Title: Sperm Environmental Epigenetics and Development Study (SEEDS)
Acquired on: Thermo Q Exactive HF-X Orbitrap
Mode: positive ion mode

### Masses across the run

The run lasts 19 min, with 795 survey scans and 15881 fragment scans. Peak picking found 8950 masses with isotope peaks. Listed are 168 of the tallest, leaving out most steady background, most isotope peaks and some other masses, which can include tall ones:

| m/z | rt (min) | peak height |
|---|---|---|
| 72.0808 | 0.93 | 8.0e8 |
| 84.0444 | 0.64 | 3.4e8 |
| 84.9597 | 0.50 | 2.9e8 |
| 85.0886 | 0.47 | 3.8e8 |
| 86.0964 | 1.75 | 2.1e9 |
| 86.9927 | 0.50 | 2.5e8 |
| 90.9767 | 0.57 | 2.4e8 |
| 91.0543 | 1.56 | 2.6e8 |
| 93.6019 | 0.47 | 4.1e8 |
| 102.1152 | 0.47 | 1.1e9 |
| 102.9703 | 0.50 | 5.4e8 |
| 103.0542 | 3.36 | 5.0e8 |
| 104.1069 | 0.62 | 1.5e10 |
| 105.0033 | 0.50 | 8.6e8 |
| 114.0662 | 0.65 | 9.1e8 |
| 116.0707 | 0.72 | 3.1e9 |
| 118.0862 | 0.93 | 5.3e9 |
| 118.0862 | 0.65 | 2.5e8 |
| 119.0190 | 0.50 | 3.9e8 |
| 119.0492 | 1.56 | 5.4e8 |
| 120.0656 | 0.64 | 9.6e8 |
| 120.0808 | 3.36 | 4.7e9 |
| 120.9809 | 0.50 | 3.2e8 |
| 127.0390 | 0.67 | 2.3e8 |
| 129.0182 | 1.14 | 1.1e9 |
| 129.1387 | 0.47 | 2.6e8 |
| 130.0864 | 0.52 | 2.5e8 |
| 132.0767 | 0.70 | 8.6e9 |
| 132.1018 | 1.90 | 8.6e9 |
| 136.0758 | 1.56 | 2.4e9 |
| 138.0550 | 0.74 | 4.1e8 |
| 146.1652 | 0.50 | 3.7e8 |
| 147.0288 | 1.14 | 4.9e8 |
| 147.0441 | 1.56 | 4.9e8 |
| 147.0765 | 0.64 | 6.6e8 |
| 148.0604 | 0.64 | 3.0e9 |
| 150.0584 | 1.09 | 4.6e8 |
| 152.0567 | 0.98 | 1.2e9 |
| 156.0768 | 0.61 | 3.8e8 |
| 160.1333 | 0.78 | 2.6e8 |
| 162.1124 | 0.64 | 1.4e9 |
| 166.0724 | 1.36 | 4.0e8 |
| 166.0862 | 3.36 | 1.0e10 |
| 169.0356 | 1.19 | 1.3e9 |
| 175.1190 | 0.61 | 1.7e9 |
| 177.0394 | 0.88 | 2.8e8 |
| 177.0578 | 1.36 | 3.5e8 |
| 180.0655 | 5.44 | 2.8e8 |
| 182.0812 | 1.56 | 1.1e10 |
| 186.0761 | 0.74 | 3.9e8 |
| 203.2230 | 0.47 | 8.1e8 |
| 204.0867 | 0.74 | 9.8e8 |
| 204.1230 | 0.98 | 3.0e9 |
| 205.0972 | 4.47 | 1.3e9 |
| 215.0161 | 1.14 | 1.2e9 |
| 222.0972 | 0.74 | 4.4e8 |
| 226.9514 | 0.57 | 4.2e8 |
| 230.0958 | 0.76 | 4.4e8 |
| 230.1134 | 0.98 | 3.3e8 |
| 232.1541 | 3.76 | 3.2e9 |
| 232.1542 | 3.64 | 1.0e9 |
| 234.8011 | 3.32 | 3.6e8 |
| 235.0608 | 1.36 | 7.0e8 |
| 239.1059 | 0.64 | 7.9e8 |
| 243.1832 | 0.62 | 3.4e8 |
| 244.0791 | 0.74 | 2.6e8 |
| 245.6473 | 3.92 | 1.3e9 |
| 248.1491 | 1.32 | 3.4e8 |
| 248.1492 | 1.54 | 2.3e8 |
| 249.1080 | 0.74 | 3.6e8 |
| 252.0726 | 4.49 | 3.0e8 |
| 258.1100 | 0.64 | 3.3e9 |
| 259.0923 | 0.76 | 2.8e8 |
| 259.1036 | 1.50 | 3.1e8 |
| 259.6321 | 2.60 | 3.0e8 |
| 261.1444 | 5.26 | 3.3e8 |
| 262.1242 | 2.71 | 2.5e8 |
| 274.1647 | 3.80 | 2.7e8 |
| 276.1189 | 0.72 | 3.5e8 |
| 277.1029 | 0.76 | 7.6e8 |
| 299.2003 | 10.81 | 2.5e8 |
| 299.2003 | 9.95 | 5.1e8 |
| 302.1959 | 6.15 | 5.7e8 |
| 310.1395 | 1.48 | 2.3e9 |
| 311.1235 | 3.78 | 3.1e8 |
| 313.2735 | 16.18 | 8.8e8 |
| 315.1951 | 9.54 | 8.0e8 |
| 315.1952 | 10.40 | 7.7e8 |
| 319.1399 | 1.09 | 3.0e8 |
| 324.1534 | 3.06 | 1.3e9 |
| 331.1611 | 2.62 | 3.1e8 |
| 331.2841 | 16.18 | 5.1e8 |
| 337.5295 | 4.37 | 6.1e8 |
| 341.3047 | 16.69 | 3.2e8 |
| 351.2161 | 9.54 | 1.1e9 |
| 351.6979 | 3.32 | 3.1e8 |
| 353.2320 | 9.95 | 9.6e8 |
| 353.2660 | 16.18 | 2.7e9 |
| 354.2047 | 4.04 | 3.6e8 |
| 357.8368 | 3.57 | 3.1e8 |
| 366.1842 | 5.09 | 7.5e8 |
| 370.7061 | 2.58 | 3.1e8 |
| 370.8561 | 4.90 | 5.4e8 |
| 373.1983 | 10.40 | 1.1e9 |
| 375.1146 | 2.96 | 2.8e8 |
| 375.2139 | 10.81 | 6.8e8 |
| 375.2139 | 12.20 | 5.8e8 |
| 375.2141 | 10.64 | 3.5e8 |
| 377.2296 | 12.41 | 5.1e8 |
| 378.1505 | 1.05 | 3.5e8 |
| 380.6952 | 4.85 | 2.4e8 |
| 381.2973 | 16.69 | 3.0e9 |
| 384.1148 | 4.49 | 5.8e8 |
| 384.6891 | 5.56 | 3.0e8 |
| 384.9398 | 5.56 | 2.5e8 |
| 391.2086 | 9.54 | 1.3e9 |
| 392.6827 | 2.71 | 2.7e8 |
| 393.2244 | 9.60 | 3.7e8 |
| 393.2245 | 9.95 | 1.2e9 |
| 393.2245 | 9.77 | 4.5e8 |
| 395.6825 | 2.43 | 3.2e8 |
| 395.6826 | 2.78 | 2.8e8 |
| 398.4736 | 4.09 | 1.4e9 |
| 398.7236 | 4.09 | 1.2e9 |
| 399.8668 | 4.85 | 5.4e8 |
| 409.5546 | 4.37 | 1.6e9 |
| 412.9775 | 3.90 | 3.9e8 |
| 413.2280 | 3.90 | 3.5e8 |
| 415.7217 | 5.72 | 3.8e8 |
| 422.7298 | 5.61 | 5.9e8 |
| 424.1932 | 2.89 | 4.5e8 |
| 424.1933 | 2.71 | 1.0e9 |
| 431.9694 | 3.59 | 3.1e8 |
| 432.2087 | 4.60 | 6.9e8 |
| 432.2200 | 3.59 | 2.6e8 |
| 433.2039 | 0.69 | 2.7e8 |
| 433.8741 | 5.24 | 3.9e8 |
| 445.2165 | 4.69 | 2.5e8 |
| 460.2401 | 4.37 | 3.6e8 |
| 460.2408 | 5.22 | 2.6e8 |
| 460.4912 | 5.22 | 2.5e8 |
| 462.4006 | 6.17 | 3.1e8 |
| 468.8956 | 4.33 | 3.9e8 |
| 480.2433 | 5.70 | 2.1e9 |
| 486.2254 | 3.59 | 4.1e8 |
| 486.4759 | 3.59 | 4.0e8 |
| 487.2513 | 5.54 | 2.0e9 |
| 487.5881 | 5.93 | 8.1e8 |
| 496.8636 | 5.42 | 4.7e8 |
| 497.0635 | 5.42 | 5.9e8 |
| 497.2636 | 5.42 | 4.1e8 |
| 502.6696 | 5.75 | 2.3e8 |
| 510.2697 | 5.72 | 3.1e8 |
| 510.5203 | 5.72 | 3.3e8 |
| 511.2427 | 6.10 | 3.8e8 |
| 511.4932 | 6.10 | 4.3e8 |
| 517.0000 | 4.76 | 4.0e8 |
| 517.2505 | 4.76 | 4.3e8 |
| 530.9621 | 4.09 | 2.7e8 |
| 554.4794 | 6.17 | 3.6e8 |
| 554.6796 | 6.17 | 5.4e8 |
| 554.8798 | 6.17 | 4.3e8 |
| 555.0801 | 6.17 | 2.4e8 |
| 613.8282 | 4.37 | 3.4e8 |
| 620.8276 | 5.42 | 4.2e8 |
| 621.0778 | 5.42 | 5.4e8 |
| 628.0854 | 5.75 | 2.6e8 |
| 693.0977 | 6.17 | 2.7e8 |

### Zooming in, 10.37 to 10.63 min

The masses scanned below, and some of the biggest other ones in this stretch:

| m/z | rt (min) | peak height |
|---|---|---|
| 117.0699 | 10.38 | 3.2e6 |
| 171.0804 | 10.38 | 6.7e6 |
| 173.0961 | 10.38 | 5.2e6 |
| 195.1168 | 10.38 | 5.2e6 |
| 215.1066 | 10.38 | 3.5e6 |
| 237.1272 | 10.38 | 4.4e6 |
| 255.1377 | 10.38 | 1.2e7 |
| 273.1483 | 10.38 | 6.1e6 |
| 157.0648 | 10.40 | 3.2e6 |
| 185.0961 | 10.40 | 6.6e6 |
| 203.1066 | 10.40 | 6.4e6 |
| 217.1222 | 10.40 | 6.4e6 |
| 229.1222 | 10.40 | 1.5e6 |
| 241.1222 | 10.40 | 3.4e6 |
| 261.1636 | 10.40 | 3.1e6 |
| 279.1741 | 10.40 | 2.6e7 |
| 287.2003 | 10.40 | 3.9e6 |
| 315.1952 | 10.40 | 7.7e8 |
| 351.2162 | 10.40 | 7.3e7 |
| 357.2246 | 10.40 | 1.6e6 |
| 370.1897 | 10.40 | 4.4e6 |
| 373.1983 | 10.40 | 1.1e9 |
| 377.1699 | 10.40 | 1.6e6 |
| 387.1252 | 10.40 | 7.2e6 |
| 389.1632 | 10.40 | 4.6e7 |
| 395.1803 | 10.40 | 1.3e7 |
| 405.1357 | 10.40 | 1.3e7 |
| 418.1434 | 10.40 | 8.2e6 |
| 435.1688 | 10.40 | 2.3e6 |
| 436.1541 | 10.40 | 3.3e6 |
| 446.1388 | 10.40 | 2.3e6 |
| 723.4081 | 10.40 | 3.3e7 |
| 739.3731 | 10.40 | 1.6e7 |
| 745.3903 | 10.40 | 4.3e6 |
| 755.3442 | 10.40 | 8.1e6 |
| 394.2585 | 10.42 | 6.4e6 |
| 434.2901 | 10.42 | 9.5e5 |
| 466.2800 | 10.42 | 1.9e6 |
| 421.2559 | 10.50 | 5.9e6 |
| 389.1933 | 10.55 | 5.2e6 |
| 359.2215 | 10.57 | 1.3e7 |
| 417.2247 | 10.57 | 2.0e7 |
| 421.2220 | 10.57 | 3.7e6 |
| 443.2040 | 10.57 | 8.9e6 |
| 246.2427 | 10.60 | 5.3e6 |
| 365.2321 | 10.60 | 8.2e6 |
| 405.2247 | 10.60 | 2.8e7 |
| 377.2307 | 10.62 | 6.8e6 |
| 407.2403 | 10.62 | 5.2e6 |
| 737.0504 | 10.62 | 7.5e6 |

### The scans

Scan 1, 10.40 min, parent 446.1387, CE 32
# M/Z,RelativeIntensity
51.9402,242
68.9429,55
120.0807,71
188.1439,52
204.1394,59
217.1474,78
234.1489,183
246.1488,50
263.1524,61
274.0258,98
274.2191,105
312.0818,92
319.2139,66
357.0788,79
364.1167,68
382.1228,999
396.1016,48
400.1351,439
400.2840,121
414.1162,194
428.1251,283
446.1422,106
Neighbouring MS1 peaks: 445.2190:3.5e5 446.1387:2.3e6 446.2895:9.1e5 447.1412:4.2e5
Precursor loses CH2O2 + H2O to 382.1228. By mass alone: 120.0807 C8H10N+. Candidate ion formulas, none certain: C26H21FNO5+, score 0.09.

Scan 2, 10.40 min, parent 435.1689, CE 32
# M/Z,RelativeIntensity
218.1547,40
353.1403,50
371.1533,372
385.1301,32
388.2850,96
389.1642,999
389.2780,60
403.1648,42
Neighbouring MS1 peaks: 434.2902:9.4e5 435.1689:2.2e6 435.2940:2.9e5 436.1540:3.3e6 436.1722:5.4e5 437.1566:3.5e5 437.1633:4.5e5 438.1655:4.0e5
Precursor loses CH2O2 to 389.1642, CH2O2 + H2O to 371.1533.

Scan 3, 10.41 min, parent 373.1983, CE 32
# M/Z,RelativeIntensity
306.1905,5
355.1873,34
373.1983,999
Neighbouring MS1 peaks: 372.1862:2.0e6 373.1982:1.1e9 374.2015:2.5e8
Composition C20H30NaO5+; not identified further. May be an in-source fragment.
Fragment ions:
- m/z 355.1873 C20H28NaO4+
- m/z 373.1983 C20H30NaO5+ precursor

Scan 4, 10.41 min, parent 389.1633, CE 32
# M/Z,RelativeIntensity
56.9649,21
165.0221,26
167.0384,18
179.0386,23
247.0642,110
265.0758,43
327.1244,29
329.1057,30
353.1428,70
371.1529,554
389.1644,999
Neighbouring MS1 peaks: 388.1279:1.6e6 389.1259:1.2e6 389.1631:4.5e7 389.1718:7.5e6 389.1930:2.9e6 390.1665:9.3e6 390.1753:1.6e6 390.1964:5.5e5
Reads as metal adduct ion.

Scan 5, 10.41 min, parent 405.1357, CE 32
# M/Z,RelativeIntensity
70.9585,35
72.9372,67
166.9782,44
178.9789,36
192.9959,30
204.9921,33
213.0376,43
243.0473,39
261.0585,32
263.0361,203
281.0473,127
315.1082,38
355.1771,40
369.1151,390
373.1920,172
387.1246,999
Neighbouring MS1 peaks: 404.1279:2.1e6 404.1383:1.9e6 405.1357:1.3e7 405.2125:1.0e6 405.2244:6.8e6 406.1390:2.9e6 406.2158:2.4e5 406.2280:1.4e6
Precursor loses H2O to 387.1246, 2 H2O to 369.1151.

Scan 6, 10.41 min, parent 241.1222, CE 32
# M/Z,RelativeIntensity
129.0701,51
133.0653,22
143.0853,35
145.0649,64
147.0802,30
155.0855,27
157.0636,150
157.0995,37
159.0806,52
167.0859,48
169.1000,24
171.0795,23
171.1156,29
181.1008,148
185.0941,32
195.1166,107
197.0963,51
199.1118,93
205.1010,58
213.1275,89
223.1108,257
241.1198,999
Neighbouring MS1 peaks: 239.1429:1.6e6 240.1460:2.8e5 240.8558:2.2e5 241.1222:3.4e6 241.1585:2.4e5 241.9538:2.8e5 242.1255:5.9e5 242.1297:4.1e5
Precursor loses H2O to 223.1108, C2H2O to 199.1118, CH2O2 to 195.1166, C2H4O2 to 181.1008. By mass alone: 155.0855 C12H11+, 143.0853 C11H11+, 129.0701 C10H9+.

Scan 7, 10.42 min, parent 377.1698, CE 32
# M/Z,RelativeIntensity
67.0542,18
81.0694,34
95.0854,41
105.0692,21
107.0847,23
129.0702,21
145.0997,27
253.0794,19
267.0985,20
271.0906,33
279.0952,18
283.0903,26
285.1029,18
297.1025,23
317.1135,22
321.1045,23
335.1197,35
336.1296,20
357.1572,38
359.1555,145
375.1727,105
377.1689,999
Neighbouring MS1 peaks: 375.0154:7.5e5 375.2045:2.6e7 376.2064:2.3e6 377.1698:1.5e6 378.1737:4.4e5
By mass alone: 129.0702 C10H9+, 95.0854 C7H11+, 81.0694 C6H9+, 67.0542 C5H7+.

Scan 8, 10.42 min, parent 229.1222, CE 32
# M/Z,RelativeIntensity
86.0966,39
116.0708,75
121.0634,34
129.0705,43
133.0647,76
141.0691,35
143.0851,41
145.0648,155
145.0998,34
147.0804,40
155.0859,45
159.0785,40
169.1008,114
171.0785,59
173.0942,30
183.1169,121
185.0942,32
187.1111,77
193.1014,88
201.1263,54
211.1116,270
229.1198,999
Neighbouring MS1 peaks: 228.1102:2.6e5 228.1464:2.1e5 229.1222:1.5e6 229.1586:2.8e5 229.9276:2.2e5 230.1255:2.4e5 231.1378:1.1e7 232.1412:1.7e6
Precursor loses H2O to 211.1116, 2 H2O to 193.1014, CH2O2 to 183.1169, C2H4O2 to 169.1008. By mass alone: 169.1008 C13H13+, 155.0859 C12H11+, 143.0851 C11H11+, 129.0705 C10H9+, 86.0966 C5H12N+.

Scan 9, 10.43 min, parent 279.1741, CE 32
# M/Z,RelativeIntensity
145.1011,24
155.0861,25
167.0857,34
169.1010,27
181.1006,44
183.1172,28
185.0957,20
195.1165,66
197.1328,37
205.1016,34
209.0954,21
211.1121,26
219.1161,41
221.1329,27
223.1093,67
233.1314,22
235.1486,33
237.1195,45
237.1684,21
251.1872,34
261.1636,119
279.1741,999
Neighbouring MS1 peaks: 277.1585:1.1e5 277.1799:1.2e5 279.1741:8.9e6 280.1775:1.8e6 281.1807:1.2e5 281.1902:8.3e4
A weak lead: FA 20:8, C20H24O2, [M+H-H2O]+.
Fragment ions:
- m/z 145.1011 C11H13+
- m/z 155.0861 C12H11+
- m/z 167.0857 C13H11+
- m/z 169.1010 C13H13+
- m/z 181.1006 C14H13+
- m/z 183.1172 C14H15+
- m/z 185.0957 C13H13O+
- m/z 195.1165 C15H15+
- m/z 197.1328 C15H17+
- m/z 205.1016 C16H13+
- m/z 209.0954 C15H13O+
- m/z 211.1121 C15H15O+
- m/z 219.1161 C17H15+
- m/z 221.1329 C17H17+
- m/z 235.1486 C18H19+
- m/z 261.1636 C20H21+
- m/z 279.1741 C20H23O+ precursor

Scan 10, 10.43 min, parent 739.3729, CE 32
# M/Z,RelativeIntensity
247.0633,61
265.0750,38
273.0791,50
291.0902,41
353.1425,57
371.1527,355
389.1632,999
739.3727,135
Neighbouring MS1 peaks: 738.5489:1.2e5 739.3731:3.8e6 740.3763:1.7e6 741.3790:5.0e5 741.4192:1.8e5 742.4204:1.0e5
Candidate ion formulas, none certain: C43H55N4O3S2+, score 0.13.

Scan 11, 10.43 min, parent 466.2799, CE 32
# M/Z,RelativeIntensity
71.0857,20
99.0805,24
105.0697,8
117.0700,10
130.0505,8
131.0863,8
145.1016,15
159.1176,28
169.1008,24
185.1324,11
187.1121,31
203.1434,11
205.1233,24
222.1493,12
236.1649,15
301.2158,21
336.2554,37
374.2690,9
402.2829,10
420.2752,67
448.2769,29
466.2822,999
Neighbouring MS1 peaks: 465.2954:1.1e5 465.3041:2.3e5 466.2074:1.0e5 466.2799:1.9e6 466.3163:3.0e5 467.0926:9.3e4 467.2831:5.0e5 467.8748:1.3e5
Likely formula C25H39NO7 ([M+H]+, ion C25H40NO7+).
Fragment ions:
- m/z 71.0857 C5H11+
- m/z 99.0805 C6H11O+
- m/z 105.0697 C8H9+
- m/z 117.0700 C9H9+
- m/z 130.0505 C5H8NO3+
- m/z 131.0863 C10H11+
- m/z 145.1016 C11H13+
- m/z 159.1176 C12H15+
- m/z 169.1008 C13H13+
- m/z 185.1324 C14H17+
- m/z 187.1121 C13H15O+
- m/z 203.1434 C14H19O+
- m/z 205.1233 C13H17O2+
- m/z 222.1493 C13H20NO2+
- m/z 236.1649 C14H22NO2+
- m/z 301.2158 C20H29O2+
- m/z 374.2690 C23H36NO3+
- m/z 420.2752 C24H38NO5+
- m/z 466.2822 C25H40NO7+ precursor

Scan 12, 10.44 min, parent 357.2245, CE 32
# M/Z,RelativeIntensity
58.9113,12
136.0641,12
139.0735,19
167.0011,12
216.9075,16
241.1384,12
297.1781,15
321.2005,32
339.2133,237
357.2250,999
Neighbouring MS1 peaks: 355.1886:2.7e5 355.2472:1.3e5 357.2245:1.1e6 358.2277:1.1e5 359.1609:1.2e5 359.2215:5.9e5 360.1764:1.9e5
Precursor loses H2O to 339.2133. Candidate ion formulas, none certain: C23H33OS+, score 0.21.

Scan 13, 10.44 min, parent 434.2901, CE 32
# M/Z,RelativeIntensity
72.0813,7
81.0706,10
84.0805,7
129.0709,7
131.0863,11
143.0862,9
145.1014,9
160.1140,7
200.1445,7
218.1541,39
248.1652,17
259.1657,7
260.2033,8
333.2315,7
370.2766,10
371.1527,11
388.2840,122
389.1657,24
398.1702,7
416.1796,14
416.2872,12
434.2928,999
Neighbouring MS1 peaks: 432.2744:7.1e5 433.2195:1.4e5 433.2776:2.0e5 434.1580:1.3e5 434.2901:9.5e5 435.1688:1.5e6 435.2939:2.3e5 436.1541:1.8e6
Likely formula C25H39NO5 ([M+H]+, ion C25H40NO5+).
Fragment ions:
- m/z 72.0813 C4H10N+
- m/z 81.0706 C6H9+
- m/z 84.0805 C5H10N+
- m/z 129.0709 C10H9+
- m/z 131.0863 C10H11+
- m/z 143.0862 C11H11+
- m/z 145.1014 C11H13+
- m/z 200.1445 C14H18N+
- m/z 218.1541 C14H20NO+
- m/z 248.1652 C15H22NO2+
- m/z 388.2840 C24H38NO3+
- m/z 434.2928 C25H40NO5+ precursor

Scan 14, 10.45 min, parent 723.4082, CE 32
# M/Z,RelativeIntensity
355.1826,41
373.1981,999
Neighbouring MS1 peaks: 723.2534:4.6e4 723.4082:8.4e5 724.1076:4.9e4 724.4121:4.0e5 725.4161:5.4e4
Appears at about the same time as scan 3, and the two masses fit one molecule, C20H30O5, as [M+Na]+ there and [2M+Na]+ here. That would make the ion C40H60NaO10+.
Fragment ions:
- m/z 373.1981 C20H30NaO5+

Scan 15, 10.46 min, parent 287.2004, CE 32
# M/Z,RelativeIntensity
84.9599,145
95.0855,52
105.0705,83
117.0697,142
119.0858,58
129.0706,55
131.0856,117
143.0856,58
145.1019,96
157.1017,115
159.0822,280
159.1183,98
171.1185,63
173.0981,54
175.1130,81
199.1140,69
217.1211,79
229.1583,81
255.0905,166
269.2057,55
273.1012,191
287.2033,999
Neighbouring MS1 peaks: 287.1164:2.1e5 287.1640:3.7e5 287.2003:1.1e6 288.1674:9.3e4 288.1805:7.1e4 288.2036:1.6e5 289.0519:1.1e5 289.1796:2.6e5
By mass alone: 157.1017 C12H13+, 143.0856 C11H11+, 131.0856 C10H11+, 119.0858 C9H11+, 117.0697 C9H9+, 105.0705 C8H9+, 95.0855 C7H11+.

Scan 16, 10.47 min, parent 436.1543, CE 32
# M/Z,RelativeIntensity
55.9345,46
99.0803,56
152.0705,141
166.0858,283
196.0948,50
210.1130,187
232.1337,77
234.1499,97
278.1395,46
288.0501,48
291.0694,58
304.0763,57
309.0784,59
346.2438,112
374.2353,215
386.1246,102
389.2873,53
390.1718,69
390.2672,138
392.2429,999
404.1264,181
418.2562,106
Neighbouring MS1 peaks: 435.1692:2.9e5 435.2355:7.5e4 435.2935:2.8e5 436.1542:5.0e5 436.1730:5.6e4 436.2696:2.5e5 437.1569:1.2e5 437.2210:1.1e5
By mass alone: 152.0705 C8H10NO2+, 99.0803 C6H11O+.

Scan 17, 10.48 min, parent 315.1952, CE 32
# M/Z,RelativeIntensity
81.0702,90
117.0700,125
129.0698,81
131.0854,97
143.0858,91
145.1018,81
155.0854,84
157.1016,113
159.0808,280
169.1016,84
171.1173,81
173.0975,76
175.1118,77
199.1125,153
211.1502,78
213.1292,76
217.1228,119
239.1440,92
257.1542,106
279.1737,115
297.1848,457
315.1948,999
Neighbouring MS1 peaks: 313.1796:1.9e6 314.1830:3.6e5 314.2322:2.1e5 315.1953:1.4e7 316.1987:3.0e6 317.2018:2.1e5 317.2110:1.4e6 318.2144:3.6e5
Composition C20H27O3+; not identified further.
Fragment ions:
- m/z 81.0702 C6H9+
- m/z 117.0700 C9H9+
- m/z 129.0698 C10H9+
- m/z 131.0854 C10H11+
- m/z 143.0858 C11H11+
- m/z 145.1018 C11H13+
- m/z 155.0854 C12H11+
- m/z 157.1016 C12H13+
- m/z 159.0808 C11H11O+
- m/z 169.1016 C13H13+
- m/z 171.1173 C13H15+
- m/z 175.1118 C12H15O+
- m/z 199.1125 C14H15O+
- m/z 217.1228 C14H17O2+
- m/z 239.1440 C17H19O+
- m/z 257.1542 C17H21O2+
- m/z 279.1737 C20H23O+
- m/z 297.1848 C20H25O2+
- m/z 315.1948 C20H27O3+ precursor

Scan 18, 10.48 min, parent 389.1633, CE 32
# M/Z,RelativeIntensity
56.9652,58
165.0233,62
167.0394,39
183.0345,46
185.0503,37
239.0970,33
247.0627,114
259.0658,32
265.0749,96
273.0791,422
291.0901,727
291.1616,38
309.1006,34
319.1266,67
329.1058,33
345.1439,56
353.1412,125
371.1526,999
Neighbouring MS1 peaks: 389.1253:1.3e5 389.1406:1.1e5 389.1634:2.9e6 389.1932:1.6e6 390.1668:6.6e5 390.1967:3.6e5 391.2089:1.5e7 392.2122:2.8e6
Reads as metal adduct ion.

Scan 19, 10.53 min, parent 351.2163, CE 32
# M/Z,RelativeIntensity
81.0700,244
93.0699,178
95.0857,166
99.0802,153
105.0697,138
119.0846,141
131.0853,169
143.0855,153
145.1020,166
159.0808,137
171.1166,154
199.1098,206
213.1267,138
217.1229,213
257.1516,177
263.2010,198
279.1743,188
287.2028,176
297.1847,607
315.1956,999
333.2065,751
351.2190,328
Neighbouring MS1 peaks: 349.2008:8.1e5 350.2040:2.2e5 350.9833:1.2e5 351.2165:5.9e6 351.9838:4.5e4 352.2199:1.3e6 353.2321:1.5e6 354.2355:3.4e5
Elutes with scan 3, and together they fit one molecule, C20H30O5, as [M+Na]+ there and [M+H]+ here. The ion is then C20H31O5+.
Fragment ions:
- m/z 81.0700 C6H9+
- m/z 93.0699 C7H9+
- m/z 95.0857 C7H11+
- m/z 99.0802 C6H11O+
- m/z 105.0697 C8H9+
- m/z 131.0853 C10H11+
- m/z 143.0855 C11H11+
- m/z 145.1020 C11H13+
- m/z 159.0808 C11H11O+
- m/z 171.1166 C13H15+
- m/z 217.1229 C14H17O2+
- m/z 263.2010 C17H27O2+
- m/z 279.1743 C20H23O+
- m/z 297.1847 C20H25O2+
- m/z 315.1956 C20H27O3+
- m/z 333.2065 C20H29O4+
- m/z 351.2190 C20H31O5+ precursor

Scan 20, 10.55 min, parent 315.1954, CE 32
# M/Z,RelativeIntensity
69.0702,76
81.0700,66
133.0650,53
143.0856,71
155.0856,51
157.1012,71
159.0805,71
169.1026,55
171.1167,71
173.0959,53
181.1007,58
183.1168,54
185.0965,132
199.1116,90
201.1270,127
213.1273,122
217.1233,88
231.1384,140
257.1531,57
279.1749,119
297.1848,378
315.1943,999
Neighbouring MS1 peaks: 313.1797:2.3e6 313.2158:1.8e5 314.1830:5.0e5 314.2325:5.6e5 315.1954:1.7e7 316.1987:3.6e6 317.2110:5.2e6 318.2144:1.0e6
Composition C20H27O3+; not identified further.
Fragment ions:
- m/z 69.0702 C5H9+
- m/z 81.0700 C6H9+
- m/z 133.0650 C9H9O+
- m/z 143.0856 C11H11+
- m/z 155.0856 C12H11+
- m/z 157.1012 C12H13+
- m/z 159.0805 C11H11O+
- m/z 171.1167 C13H15+
- m/z 173.0959 C12H13O+
- m/z 181.1007 C14H13+
- m/z 183.1168 C14H15+
- m/z 185.0965 C13H13O+
- m/z 199.1116 C14H15O+
- m/z 201.1270 C14H17O+
- m/z 213.1273 C15H17O+
- m/z 217.1233 C14H17O2+
- m/z 231.1384 C15H19O2+
- m/z 257.1531 C17H21O2+
- m/z 279.1749 C20H23O+
- m/z 297.1848 C20H25O2+
- m/z 315.1943 C20H27O3+ precursor

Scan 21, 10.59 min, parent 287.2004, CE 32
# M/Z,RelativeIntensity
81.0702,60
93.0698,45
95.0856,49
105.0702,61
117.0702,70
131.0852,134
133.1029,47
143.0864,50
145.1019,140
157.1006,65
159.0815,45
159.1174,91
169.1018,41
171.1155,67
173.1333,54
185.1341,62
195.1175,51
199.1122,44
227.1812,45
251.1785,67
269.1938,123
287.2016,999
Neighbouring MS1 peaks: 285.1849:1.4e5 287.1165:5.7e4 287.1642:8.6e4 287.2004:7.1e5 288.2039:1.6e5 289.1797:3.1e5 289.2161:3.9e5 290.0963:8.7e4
Composition C19H27O2+; not identified further.
Fragment ions:
- m/z 81.0702 C6H9+
- m/z 93.0698 C7H9+
- m/z 95.0856 C7H11+
- m/z 105.0702 C8H9+
- m/z 117.0702 C9H9+
- m/z 131.0852 C10H11+
- m/z 143.0864 C11H11+
- m/z 145.1019 C11H13+
- m/z 157.1006 C12H13+
- m/z 159.0815 C11H11O+
- m/z 159.1174 C12H15+
- m/z 169.1018 C13H13+
- m/z 173.1333 C13H17+
- m/z 199.1122 C14H15O+
- m/z 287.2016 C19H27O2+ precursor

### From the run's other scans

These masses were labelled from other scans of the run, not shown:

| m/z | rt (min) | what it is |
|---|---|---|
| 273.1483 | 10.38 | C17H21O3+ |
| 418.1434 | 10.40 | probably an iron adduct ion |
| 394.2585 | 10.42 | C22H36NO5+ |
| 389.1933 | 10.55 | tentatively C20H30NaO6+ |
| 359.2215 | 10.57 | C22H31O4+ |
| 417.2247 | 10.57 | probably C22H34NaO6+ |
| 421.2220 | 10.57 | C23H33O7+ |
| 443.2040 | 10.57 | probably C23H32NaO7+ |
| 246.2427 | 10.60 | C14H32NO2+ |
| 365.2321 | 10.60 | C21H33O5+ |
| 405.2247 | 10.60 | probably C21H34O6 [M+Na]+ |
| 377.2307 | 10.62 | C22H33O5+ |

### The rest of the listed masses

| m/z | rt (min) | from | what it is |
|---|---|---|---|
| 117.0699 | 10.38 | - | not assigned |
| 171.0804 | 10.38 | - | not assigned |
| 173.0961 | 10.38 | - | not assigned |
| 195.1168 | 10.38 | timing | probably an in-source fragment of the molecule that gives 279.1741 (tentatively FA 20:8) |
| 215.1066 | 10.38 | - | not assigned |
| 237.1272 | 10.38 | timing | probably [M+H-2H2O]+ of the molecule that gives 273.1483 (C17H20O3) |
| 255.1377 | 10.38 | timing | probably [M+H-H2O]+ of the molecule that gives 273.1483 (C17H20O3) |
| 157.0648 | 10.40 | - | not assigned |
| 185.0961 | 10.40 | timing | probably an in-source fragment of the molecule that gives 279.1741 (tentatively FA 20:8) |
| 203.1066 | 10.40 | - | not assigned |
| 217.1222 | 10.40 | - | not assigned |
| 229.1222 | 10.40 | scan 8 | not assigned |
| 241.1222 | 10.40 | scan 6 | not assigned |
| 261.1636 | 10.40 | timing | probably [M+H-2H2O]+ of the molecule that gives 279.1741 (tentatively FA 20:8) |
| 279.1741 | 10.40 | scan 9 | tentatively FA 20:8, C20H24O2 [M+H-H2O]+ |
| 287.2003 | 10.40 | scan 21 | C19H27O2+ |
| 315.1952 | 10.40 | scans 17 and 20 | C20H27O3+ |
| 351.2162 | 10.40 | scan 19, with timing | probably [M+H]+ of the molecule that gives 373.1983 (C20H30O5) |
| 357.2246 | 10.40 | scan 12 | not assigned |
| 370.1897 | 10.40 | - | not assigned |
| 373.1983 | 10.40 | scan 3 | probably C20H30NaO5+, which with 351.2162, 395.1803 and 723.4081 fits [M+Na]+ of C20H30O5 |
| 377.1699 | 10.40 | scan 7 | not assigned |
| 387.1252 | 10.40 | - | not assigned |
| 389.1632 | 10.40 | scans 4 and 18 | probably a metal adduct ion |
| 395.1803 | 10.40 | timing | probably [M+2Na-H]+ of the molecule that gives 373.1983 (C20H30O5) |
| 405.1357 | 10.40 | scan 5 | not assigned |
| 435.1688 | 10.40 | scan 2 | not assigned |
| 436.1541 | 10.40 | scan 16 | not assigned |
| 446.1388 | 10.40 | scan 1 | not assigned |
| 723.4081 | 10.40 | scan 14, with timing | probably [2M+Na]+ of the molecule that gives 373.1983 (C20H30O5) |
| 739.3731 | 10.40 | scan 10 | not assigned |
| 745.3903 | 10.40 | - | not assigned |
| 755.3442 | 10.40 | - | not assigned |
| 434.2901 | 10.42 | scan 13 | probably C25H39NO5 [M+H]+ |
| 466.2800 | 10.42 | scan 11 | probably C25H39NO7 [M+H]+ |
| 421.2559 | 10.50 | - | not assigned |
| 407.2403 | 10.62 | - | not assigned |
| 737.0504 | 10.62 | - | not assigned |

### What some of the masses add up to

- At 10.38 min, 3 masses probably come from one molecule, C17H20O3: 273.1483 [M+H]+, 255.1377 [M+H-H2O]+ and 237.1272 [M+H-2H2O]+.
- At 10.40 min, 4 masses probably come from one molecule, tentatively FA 20:8 (C20H24O2): 279.1741 [M+H-H2O]+, 261.1636 [M+H-2H2O]+, 185.0961 fragment and 195.1168 fragment.
- At 10.40 min, 4 masses probably come from one molecule, C20H30O5: 373.1983 [M+Na]+, 351.2162 [M+H]+, 395.1803 [M+2Na-H]+ and 723.4081 [2M+Na]+.